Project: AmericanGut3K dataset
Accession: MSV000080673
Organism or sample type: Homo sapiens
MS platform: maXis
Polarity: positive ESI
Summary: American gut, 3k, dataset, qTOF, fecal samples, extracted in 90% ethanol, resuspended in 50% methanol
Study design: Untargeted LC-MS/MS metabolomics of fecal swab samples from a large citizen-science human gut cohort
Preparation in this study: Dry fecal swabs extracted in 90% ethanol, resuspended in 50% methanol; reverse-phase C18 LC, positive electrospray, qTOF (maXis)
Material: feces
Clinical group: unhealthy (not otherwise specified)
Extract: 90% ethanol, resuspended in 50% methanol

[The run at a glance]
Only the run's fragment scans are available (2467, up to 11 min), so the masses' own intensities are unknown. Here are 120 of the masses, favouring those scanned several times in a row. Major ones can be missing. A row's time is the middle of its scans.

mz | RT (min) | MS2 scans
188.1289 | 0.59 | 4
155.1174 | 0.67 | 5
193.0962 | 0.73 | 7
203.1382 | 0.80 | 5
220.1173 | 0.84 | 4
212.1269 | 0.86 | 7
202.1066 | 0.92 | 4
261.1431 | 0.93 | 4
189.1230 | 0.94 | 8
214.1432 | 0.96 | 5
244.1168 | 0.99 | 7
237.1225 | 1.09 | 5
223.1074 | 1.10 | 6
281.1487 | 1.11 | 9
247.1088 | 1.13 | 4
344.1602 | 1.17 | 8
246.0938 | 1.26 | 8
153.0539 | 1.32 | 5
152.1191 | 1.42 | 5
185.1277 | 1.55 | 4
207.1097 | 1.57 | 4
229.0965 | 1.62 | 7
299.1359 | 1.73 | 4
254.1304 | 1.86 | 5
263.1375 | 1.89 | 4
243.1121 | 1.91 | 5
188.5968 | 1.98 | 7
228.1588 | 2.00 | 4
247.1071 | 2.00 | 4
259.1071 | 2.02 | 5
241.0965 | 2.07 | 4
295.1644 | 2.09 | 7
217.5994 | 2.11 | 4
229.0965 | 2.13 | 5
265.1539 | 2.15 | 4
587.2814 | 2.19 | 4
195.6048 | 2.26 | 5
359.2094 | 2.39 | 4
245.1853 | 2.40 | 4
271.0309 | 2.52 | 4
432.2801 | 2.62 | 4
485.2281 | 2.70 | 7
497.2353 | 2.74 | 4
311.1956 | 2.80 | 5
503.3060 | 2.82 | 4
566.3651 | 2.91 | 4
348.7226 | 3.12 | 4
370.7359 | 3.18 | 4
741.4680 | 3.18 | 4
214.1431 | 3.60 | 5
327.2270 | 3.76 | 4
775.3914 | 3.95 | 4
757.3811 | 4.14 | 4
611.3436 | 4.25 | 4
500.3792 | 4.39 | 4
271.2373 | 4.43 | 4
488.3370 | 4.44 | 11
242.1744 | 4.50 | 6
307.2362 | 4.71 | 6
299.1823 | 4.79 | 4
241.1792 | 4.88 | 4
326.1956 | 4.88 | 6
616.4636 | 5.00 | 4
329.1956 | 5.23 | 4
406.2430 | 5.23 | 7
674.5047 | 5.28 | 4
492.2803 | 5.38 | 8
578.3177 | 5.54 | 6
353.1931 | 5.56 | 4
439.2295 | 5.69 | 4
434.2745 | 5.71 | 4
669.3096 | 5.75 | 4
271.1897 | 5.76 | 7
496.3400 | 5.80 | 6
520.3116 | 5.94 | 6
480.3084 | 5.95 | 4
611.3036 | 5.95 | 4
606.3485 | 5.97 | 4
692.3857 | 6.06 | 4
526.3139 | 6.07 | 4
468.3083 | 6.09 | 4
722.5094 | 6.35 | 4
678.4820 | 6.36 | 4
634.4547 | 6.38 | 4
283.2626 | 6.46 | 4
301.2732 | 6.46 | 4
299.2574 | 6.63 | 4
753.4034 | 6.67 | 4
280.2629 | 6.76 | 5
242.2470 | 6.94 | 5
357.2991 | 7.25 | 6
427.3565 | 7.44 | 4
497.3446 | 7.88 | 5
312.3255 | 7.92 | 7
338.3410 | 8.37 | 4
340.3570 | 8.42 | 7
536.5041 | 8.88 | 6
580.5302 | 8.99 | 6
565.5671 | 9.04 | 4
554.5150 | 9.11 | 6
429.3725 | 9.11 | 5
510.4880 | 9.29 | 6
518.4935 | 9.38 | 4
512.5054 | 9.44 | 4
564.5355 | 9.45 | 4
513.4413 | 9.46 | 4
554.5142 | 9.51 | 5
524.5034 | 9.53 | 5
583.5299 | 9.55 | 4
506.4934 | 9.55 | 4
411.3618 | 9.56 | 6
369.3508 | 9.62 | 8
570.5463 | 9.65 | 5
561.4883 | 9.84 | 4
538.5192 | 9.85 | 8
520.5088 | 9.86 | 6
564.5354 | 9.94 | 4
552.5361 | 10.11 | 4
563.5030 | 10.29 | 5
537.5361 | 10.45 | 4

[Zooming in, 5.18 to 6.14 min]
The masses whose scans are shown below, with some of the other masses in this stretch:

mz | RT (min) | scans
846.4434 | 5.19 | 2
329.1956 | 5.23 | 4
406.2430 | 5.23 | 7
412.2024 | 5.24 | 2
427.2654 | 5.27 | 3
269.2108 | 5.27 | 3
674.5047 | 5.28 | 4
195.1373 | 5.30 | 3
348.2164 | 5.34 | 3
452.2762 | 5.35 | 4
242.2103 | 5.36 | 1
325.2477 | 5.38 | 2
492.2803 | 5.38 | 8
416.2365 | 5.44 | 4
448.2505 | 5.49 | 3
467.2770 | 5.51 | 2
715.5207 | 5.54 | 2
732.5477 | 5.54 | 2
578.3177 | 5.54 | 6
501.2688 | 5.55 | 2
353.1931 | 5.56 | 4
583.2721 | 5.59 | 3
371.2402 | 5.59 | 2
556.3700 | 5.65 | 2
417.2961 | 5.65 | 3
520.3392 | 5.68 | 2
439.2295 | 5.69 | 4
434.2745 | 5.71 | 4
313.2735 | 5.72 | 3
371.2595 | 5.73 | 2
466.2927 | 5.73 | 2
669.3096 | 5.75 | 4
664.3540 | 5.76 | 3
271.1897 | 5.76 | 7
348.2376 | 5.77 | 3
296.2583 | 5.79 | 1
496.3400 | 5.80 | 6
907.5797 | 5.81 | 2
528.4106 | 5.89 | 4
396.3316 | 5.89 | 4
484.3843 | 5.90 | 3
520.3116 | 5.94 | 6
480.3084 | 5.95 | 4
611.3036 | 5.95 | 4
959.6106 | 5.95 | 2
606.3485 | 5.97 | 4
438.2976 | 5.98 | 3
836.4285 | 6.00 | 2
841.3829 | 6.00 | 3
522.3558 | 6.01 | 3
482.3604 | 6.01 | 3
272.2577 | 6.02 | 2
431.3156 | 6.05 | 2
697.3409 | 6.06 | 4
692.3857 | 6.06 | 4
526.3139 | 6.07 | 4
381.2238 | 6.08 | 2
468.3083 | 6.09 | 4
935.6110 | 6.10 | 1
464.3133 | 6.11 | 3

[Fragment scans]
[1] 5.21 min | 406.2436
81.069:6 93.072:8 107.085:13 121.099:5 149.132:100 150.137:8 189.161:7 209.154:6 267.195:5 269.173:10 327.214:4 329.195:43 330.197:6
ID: C19H36NO8+; most likely C19H32O8 as [M+NH4]+. No structure assigned. Likely class: Carboxylic acids and derivatives.
Peaks:
107.085 C8H11+
149.132 C11H17+
209.154 C13H21O2+
267.195 C16H27O3+
269.173 C15H25O4+
327.214 C18H31O5+ loss of CH5NO3
329.195 C17H29O6+ loss of C2H7NO2

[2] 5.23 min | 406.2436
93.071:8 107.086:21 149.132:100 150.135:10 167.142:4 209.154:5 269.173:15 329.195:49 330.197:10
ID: C19H36NO8+; most likely C19H32O8 as [M+NH4]+. No structure assigned. Likely class: Carboxylic acids and derivatives.
Peaks:
93.071 C7H9+
107.086 C8H11+
149.132 C11H17+
167.142 C11H19O+
269.173 C15H25O4+
329.195 C17H29O6+ loss of C2H7NO2

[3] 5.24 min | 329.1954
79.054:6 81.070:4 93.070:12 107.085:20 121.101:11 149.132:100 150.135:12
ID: C17H29O6+; most likely C17H28O6 as [M+H]+. No structure assigned. Likely class: Carboxylic acids and derivatives.
Peaks:
79.054 C6H7+
81.070 C6H9+
93.070 C7H9+
107.085 C8H11+
121.101 C9H13+
149.132 C11H17+

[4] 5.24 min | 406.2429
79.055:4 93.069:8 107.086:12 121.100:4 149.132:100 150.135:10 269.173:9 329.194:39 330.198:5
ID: C19H36NO8+; most likely C19H32O8 as [M+NH4]+. No structure assigned. Likely class: Carboxylic acids and derivatives.
Peaks:
79.055 C6H7+
93.069 C7H9+
107.086 C8H11+
121.100 C9H13+
149.132 C11H17+
269.173 C15H25O4+
329.194 C17H29O6+ loss of C2H7NO2

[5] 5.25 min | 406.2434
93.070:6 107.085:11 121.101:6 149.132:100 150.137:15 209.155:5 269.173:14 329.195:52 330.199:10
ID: C19H36NO8+; most likely C19H32O8 as [M+NH4]+. No structure assigned. Likely class: Carboxylic acids and derivatives.
Peaks:
93.070 C7H9+
107.085 C8H11+
121.101 C9H13+
149.132 C11H17+
269.173 C15H25O4+
329.195 C17H29O6+ loss of C2H7NO2

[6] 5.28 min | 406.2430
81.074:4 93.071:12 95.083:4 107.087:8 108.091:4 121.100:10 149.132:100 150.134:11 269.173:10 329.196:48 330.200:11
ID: C19H36NO8+; most likely C19H32O8 as [M+NH4]+. No structure assigned. Likely class: Carboxylic acids and derivatives.
Peaks:
121.100 C9H13+
149.132 C11H17+
269.173 C15H25O4+
329.196 C17H29O6+ loss of C2H7NO2

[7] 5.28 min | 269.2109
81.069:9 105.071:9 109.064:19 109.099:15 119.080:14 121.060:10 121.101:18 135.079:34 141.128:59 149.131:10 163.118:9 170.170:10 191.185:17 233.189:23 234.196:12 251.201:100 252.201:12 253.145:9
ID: Ion formula C16H29O3+; adduct and structure open.
Chance of each structure for C16H28O3 [M+H]+:
4-hydroxy-2-undecyl-2,3-dihydropyran-6-one, CCCCCCCCCCCC1CC(O)=CC(=O)O1 (7%)
2-heptyl-6-hydroxy-2,3,6,7,8,9-hexahydrooxecin-10-one, CCCCCCCC1CC=CC(O)CCCC(=O)O1 (4%)
other (89%)
Peaks:
81.069 C6H9+
109.064 C7H9O+
121.101 C9H13+
141.128 C9H17O+
233.189 C16H25O+ loss of 2 H2O
251.201 C16H27O2+ loss of H2O

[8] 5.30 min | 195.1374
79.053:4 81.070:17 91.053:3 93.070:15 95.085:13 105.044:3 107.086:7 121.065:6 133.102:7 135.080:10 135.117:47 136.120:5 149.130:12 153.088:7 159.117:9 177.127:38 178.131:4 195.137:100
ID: Ion formula C12H19O2+; adduct and structure open. Likely class: Lactones.
Peaks:
79.053 C6H7+
81.070 C6H9+
91.053 C7H7+
93.070 C7H9+
95.085 C7H11+
107.086 C8H11+ loss of C4H8O2
121.065 C8H9O+ loss of C4H10O
135.080 C9H11O+ loss of C3H8O
135.117 C10H15+ loss of C2H4O2
159.117 C12H15+ loss of 2 H2O
177.127 C12H17O+ loss of H2O
195.137 C12H19O2+ precursor

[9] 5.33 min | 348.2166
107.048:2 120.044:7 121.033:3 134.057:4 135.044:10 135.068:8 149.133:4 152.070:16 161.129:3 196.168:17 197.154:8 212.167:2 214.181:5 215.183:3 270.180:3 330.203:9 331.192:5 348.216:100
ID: Ion formula C20H30NO4+; adduct and structure open.
Peaks:
120.044 C7H6NO+
135.044 C8H7O2+
135.068 C8H9NO+•
149.133 C11H17+
152.070 C8H10NO2+
196.168 C12H22NO+
197.154 C12H21O2+
348.216 C20H30NO4+ precursor

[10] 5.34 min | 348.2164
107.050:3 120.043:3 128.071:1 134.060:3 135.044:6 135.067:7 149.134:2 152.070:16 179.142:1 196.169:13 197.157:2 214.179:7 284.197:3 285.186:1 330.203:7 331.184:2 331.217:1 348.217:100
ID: Ion formula C20H30NO4+; adduct and structure open.
Peaks:
120.043 C7H6NO+
128.071 C6H10NO2+
134.060 C8H8NO+
135.044 C8H7O2+
135.067 C8H9NO+•
152.070 C8H10NO2+
179.142 C12H19O+
196.169 C12H22NO+
214.179 C12H24NO2+
348.217 C20H30NO4+ precursor

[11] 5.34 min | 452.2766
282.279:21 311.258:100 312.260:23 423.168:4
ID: Level 3: LPE 16:1 | C21H42NO7P | [M+H]+.
Peaks:
282.279 C18H36NO+
311.258 C19H35O3+

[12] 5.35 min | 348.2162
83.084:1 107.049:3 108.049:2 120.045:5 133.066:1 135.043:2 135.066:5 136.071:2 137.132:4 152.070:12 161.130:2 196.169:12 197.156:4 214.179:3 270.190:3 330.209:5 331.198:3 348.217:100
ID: C20H30NO4+; most likely C20H29NO4 as [M+H]+. No structure assigned.
Peaks:
107.049 C7H7O+
135.043 C8H7O2+
137.132 C10H17+
152.070 C8H10NO2+
196.169 C12H22NO+
214.179 C12H24NO2+
348.217 C20H30NO4+ precursor

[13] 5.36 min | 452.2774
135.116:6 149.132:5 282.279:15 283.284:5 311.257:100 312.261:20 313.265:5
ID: LPE 16:1, C21H42NO7P, [M+H]+; lysophosphatidylethanolamine by its class-specific fragments. Double-bond position and branching are not determined.
Peaks:
135.116 C10H15+
149.132 C11H17+
282.279 C18H36NO+
311.257 C19H35O3+

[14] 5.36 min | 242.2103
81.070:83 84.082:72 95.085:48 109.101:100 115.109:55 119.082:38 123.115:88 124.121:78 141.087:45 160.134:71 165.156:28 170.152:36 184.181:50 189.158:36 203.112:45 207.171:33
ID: Tentative composition C14H28NO2+.

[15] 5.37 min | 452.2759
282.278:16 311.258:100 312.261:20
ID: Level 3: LPE 16:1 | C21H42NO7P | [M+H]+. The chain is known only by its carbons and double bonds.
Peaks:
282.278 C18H36NO+
311.258 C19H35O3+

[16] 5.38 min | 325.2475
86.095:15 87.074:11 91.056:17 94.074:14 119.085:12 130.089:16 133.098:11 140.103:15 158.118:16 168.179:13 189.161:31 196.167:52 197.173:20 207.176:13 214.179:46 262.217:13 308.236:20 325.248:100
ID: Tentative composition C18H33N2O3+. A better scan would help confirm this.

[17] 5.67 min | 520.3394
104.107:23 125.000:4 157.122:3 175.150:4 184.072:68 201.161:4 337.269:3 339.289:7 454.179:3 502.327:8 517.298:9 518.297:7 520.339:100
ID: Fragments are those of a lysophosphatidylcholine. Mass fits LPC 18:2, C26H50NO7P, as [M+H]+.
Peaks:
104.107 C5H14NO+
125.000 C2H6O4P+
157.122 C9H17O2+
184.072 C5H15NO4P+
339.289 C21H39O3+
502.327 C26H49NO6P+ loss of H2O
520.339 C26H51NO7P+ precursor

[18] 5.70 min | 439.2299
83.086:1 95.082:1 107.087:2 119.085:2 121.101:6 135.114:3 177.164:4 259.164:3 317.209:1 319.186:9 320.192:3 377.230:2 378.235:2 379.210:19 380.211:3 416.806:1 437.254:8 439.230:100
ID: C21H36NaO8+; most likely C21H36O8 as [M+Na]+. No structure assigned. Likely class: Carboxylic acids and derivatives.
Peaks:
119.085 C9H11+
121.101 C9H13+
177.164 C13H21+
319.186 C17H28NaO4+
377.230 C20H34NaO5+ loss of CH2O3
439.230 C21H36NaO8+ precursor

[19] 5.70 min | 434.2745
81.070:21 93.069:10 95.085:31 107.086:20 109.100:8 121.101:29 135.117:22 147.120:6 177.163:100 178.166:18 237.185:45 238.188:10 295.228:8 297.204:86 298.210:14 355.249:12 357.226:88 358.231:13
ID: Comes out with scan 18, and the two masses fit one molecule, C21H36O8, as [M+Na]+ there and [M+NH4]+ here. So this ion is probably C21H40NO8+.
Chance of each structure for C21H36O8 [M+NH4]+:
[7-acetyloxy-4,4-bis(3-acetyloxypropyl)heptyl] acetate, CC(=O)OCCCC(CCCOC(C)=O)(CCCOC(C)=O)CCCOC(C)=O (8%)
[(2S,3S,4R)-2,3,4-triacetyloxytridecyl] acetate, CCCCCCCCCC(OC(C)=O)C(OC(C)=O)C(COC(C)=O)OC(C)=O (5%)
other (87%)
Peaks:
81.070 C6H9+
93.069 C7H9+
95.085 C7H11+
121.101 C9H13+
135.117 C10H15+
177.163 C13H21+
237.185 C15H25O2+
297.204 C17H29O4+
357.226 C19H33O6+ loss of C2H7NO2

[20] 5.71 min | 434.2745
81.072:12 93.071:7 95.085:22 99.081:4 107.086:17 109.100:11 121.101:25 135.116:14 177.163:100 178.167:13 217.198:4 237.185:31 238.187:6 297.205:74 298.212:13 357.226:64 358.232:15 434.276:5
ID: Appears at about the same time as scan 18, and together they fit one molecule, C21H36O8, as [M+Na]+ there and [M+NH4]+ here. That would make the ion C21H40NO8+.
Chance of each structure for C21H36O8 [M+NH4]+:
[7-acetyloxy-4,4-bis(3-acetyloxypropyl)heptyl] acetate, CC(=O)OCCCC(CCCOC(C)=O)(CCCOC(C)=O)CCCOC(C)=O (8%)
[(2S,3S,4R)-2,3,4-triacetyloxytridecyl] acetate, CCCCCCCCCC(OC(C)=O)C(OC(C)=O)C(COC(C)=O)OC(C)=O (5%)
other (87%)
Peaks:
95.085 C7H11+
99.081 C6H11O+
107.086 C8H11+
109.100 C8H13+
121.101 C9H13+
135.116 C10H15+
177.163 C13H21+
237.185 C15H25O2+
297.205 C17H29O4+
357.226 C19H33O6+ loss of C2H7NO2
434.276 C21H40NO8+ precursor

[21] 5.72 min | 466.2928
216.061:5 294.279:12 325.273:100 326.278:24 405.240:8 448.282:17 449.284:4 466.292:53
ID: Level 3: LPE 17:1 | C22H44NO7P | [M+H]+. Double-bond position and branching are not determined.
Peaks:
294.279 C19H36NO+
325.273 C20H37O3+
405.240 C20H38O6P+ loss of C2H7NO
448.282 C22H43NO6P+ loss of H2O
466.292 C22H45NO7P+ precursor

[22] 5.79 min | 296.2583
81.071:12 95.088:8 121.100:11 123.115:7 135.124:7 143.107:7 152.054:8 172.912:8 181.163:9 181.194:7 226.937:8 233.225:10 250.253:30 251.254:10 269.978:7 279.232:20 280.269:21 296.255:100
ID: Mass differences fit NH3 to 279.232, CH2O2 to 250.253. Small ions: 143.107 C8H15O2+, 121.100 C9H13+. No confident formula. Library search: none.

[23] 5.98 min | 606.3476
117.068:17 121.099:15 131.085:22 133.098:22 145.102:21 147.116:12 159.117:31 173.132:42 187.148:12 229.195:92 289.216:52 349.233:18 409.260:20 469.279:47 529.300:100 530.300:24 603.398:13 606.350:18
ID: C29H52NO12+; most likely C29H48O12 as [M+NH4]+. No structure assigned.
Peaks:
131.085 C10H11+
147.116 C11H15+
159.117 C12H15+
173.132 C13H17+
187.148 C14H19+
229.195 C17H25+
289.216 C19H29O2+
409.260 C26H35NO3+•
469.279 C25H41O8+
529.300 C27H45O10+ loss of C2H7NO2
606.350 C29H52NO12+ precursor

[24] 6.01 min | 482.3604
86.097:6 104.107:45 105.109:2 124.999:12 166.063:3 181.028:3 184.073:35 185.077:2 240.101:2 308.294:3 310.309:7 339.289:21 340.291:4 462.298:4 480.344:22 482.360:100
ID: Level 3: C24H52NO6P | [M+H]+ | LPC O-16:0 or isomer. (ether lysophosphatidylcholine).
Peaks:
86.097 C5H12N+
104.107 C5H14NO+
124.999 C2H6O4P+
166.063 C5H13NO3P+
184.073 C5H15NO4P+
482.360 C24H53NO6P+ precursor

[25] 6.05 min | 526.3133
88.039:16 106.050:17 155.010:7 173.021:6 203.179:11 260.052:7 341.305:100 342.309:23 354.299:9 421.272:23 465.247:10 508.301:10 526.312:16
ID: Lipid LPS 18:0 (C24H48NO9P, [M+H]+); chains and positions are not fixed.
Peaks:
88.039 C3H6NO2+
106.050 C3H8NO3+
155.010 C3H8O5P+
173.021 C3H10O6P+
203.179 C15H23+
260.052 C6H15NO8P+
341.305 C21H41O3+
354.299 C21H40NO3+
421.272 C21H42O6P+
508.301 C24H47NO8P+ loss of H2O
526.312 C24H49NO9P+ precursor

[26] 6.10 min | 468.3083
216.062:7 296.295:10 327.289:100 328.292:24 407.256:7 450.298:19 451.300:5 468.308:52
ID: [M+H]+ of LPE 17:0, C22H46NO7P (rule-based lipid annotation). The spectrum gives chain length, not branching or attachment site.
Peaks:
216.062 C5H15NO6P+
296.295 C19H38NO+
327.289 C20H39O3+
407.256 C20H40O6P+ loss of C2H7NO
450.298 C22H45NO6P+ loss of H2O
468.308 C22H47NO7P+ precursor

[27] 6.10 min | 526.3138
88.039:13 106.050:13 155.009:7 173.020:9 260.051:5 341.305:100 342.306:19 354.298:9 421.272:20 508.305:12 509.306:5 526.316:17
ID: Level 3: C24H48NO9P | [M+H]+ | LPS 18:0 or isomer. The spectrum gives chain length, not branching or attachment site. (lysophosphatidylserine).
Peaks:
106.050 C3H8NO3+
155.009 C3H8O5P+
173.020 C3H10O6P+
341.305 C21H41O3+
354.298 C21H40NO3+
421.272 C21H42O6P+
526.316 C24H49NO9P+ precursor

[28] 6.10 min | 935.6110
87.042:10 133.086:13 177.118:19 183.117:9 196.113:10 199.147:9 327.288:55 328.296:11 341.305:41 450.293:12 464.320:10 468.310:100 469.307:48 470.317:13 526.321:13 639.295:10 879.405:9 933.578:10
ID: Comes out with scan 26, and together they fit one molecule, C22H46NO7P, as [M+H]+ there and [2M+H]+ here. So this ion is probably C44H93N2O14P2+.
Peaks:
133.086 C6H13O3+
199.147 C15H19+
327.288 C20H39O3+
341.305 C21H41O3+
468.310 C29H42NO4+
526.321 C24H48NO11+

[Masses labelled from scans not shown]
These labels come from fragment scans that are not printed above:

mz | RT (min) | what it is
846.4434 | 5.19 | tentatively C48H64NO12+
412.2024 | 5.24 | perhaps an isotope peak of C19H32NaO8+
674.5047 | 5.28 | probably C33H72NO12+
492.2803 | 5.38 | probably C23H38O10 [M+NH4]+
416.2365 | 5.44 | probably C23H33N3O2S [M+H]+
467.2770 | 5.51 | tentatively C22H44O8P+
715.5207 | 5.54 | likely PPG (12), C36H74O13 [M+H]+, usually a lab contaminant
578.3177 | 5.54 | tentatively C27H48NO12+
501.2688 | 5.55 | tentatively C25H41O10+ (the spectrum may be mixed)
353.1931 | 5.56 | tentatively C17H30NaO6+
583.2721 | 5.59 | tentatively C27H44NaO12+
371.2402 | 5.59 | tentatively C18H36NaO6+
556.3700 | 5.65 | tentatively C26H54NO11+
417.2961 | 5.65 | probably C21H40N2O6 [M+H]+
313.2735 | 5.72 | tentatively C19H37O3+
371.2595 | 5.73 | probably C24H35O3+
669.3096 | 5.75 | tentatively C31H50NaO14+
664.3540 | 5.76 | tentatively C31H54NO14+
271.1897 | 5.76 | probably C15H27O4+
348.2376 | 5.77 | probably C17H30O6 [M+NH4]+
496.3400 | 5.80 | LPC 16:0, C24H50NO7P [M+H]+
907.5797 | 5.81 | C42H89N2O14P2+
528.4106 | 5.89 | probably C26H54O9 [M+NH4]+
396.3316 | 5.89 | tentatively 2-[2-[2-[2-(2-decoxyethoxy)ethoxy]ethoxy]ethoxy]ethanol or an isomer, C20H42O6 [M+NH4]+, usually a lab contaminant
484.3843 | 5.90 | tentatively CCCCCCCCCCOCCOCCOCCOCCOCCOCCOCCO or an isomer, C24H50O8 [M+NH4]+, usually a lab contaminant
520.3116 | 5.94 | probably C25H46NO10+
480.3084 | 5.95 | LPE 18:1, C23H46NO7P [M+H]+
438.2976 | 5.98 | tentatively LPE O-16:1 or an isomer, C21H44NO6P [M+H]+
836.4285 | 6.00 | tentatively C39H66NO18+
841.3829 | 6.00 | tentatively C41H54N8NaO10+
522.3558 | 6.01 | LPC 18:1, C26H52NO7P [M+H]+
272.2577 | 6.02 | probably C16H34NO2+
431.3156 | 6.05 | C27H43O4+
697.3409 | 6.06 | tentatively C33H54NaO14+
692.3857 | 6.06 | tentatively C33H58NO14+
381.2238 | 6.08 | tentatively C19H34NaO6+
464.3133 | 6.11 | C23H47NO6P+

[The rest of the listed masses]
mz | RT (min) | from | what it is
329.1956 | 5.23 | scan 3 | probably C17H28O6 [M+H]+
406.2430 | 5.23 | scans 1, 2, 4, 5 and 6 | probably C19H32O8 [M+NH4]+
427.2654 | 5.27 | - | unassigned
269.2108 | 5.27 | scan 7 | C16H29O3+
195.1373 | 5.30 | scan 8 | C12H19O2+
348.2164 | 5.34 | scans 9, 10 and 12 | probably C20H29NO4 [M+H]+
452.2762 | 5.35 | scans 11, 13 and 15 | LPE 16:1, C21H42NO7P [M+H]+
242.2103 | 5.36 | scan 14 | tentatively C14H28NO2+
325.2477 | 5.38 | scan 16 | tentatively C18H33N2O3+
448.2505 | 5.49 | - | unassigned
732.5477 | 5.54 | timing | probably [M+NH4]+ of the molecule that gives 715.5207 (likely PPG (12)), usually a lab contaminant
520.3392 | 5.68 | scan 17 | LPC 18:2, C26H50NO7P [M+H]+
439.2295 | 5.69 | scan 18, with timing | probably [M+Na]+ of the molecule that gives 434.2745 (C21H36O8)
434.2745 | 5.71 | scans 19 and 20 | probably C21H36O8 [M+NH4]+
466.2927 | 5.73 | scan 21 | LPE 17:1, C22H44NO7P [M+H]+
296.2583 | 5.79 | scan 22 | unassigned
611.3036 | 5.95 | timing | probably [M+Na]+ of the molecule that gives 606.3485 (C29H48O12)
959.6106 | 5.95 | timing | probably [2M+H]+ of the molecule that gives 480.3084 (LPE 18:1)
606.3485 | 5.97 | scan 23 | probably C29H48O12 [M+NH4]+
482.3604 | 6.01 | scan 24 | tentatively LPC O-16:0 or an isomer, C24H52NO6P [M+H]+
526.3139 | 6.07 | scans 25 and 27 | LPS 18:0, C24H48NO9P [M+H]+
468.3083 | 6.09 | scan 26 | LPE 17:0, C22H46NO7P [M+H]+
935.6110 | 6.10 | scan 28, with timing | probably [2M+H]+ of the molecule that gives 468.3083 (LPE 17:0)

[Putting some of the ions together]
- At 5.54 min, 2 masses probably come from one molecule, likely PPG (12) (C36H74O13), usually a lab contaminant: 715.5207 [M+H]+ and 732.5477 [M+NH4]+.
- At 5.71 min, 2 masses probably come from one molecule, C21H36O8: 434.2745 [M+NH4]+ and 439.2295 [M+Na]+.
- At 5.95 min, 2 masses probably come from one molecule, LPE 18:1 (C23H46NO7P): 480.3084 [M+H]+ and 959.6106 [2M+H]+.
- At 5.97 min, 2 masses probably come from one molecule, C29H48O12: 606.3485 [M+NH4]+ and 611.3036 [M+Na]+.
- At 6.09 min, 2 masses probably come from one molecule, LPE 17:0 (C22H46NO7P): 468.3083 [M+H]+ and 935.6110 [2M+H]+.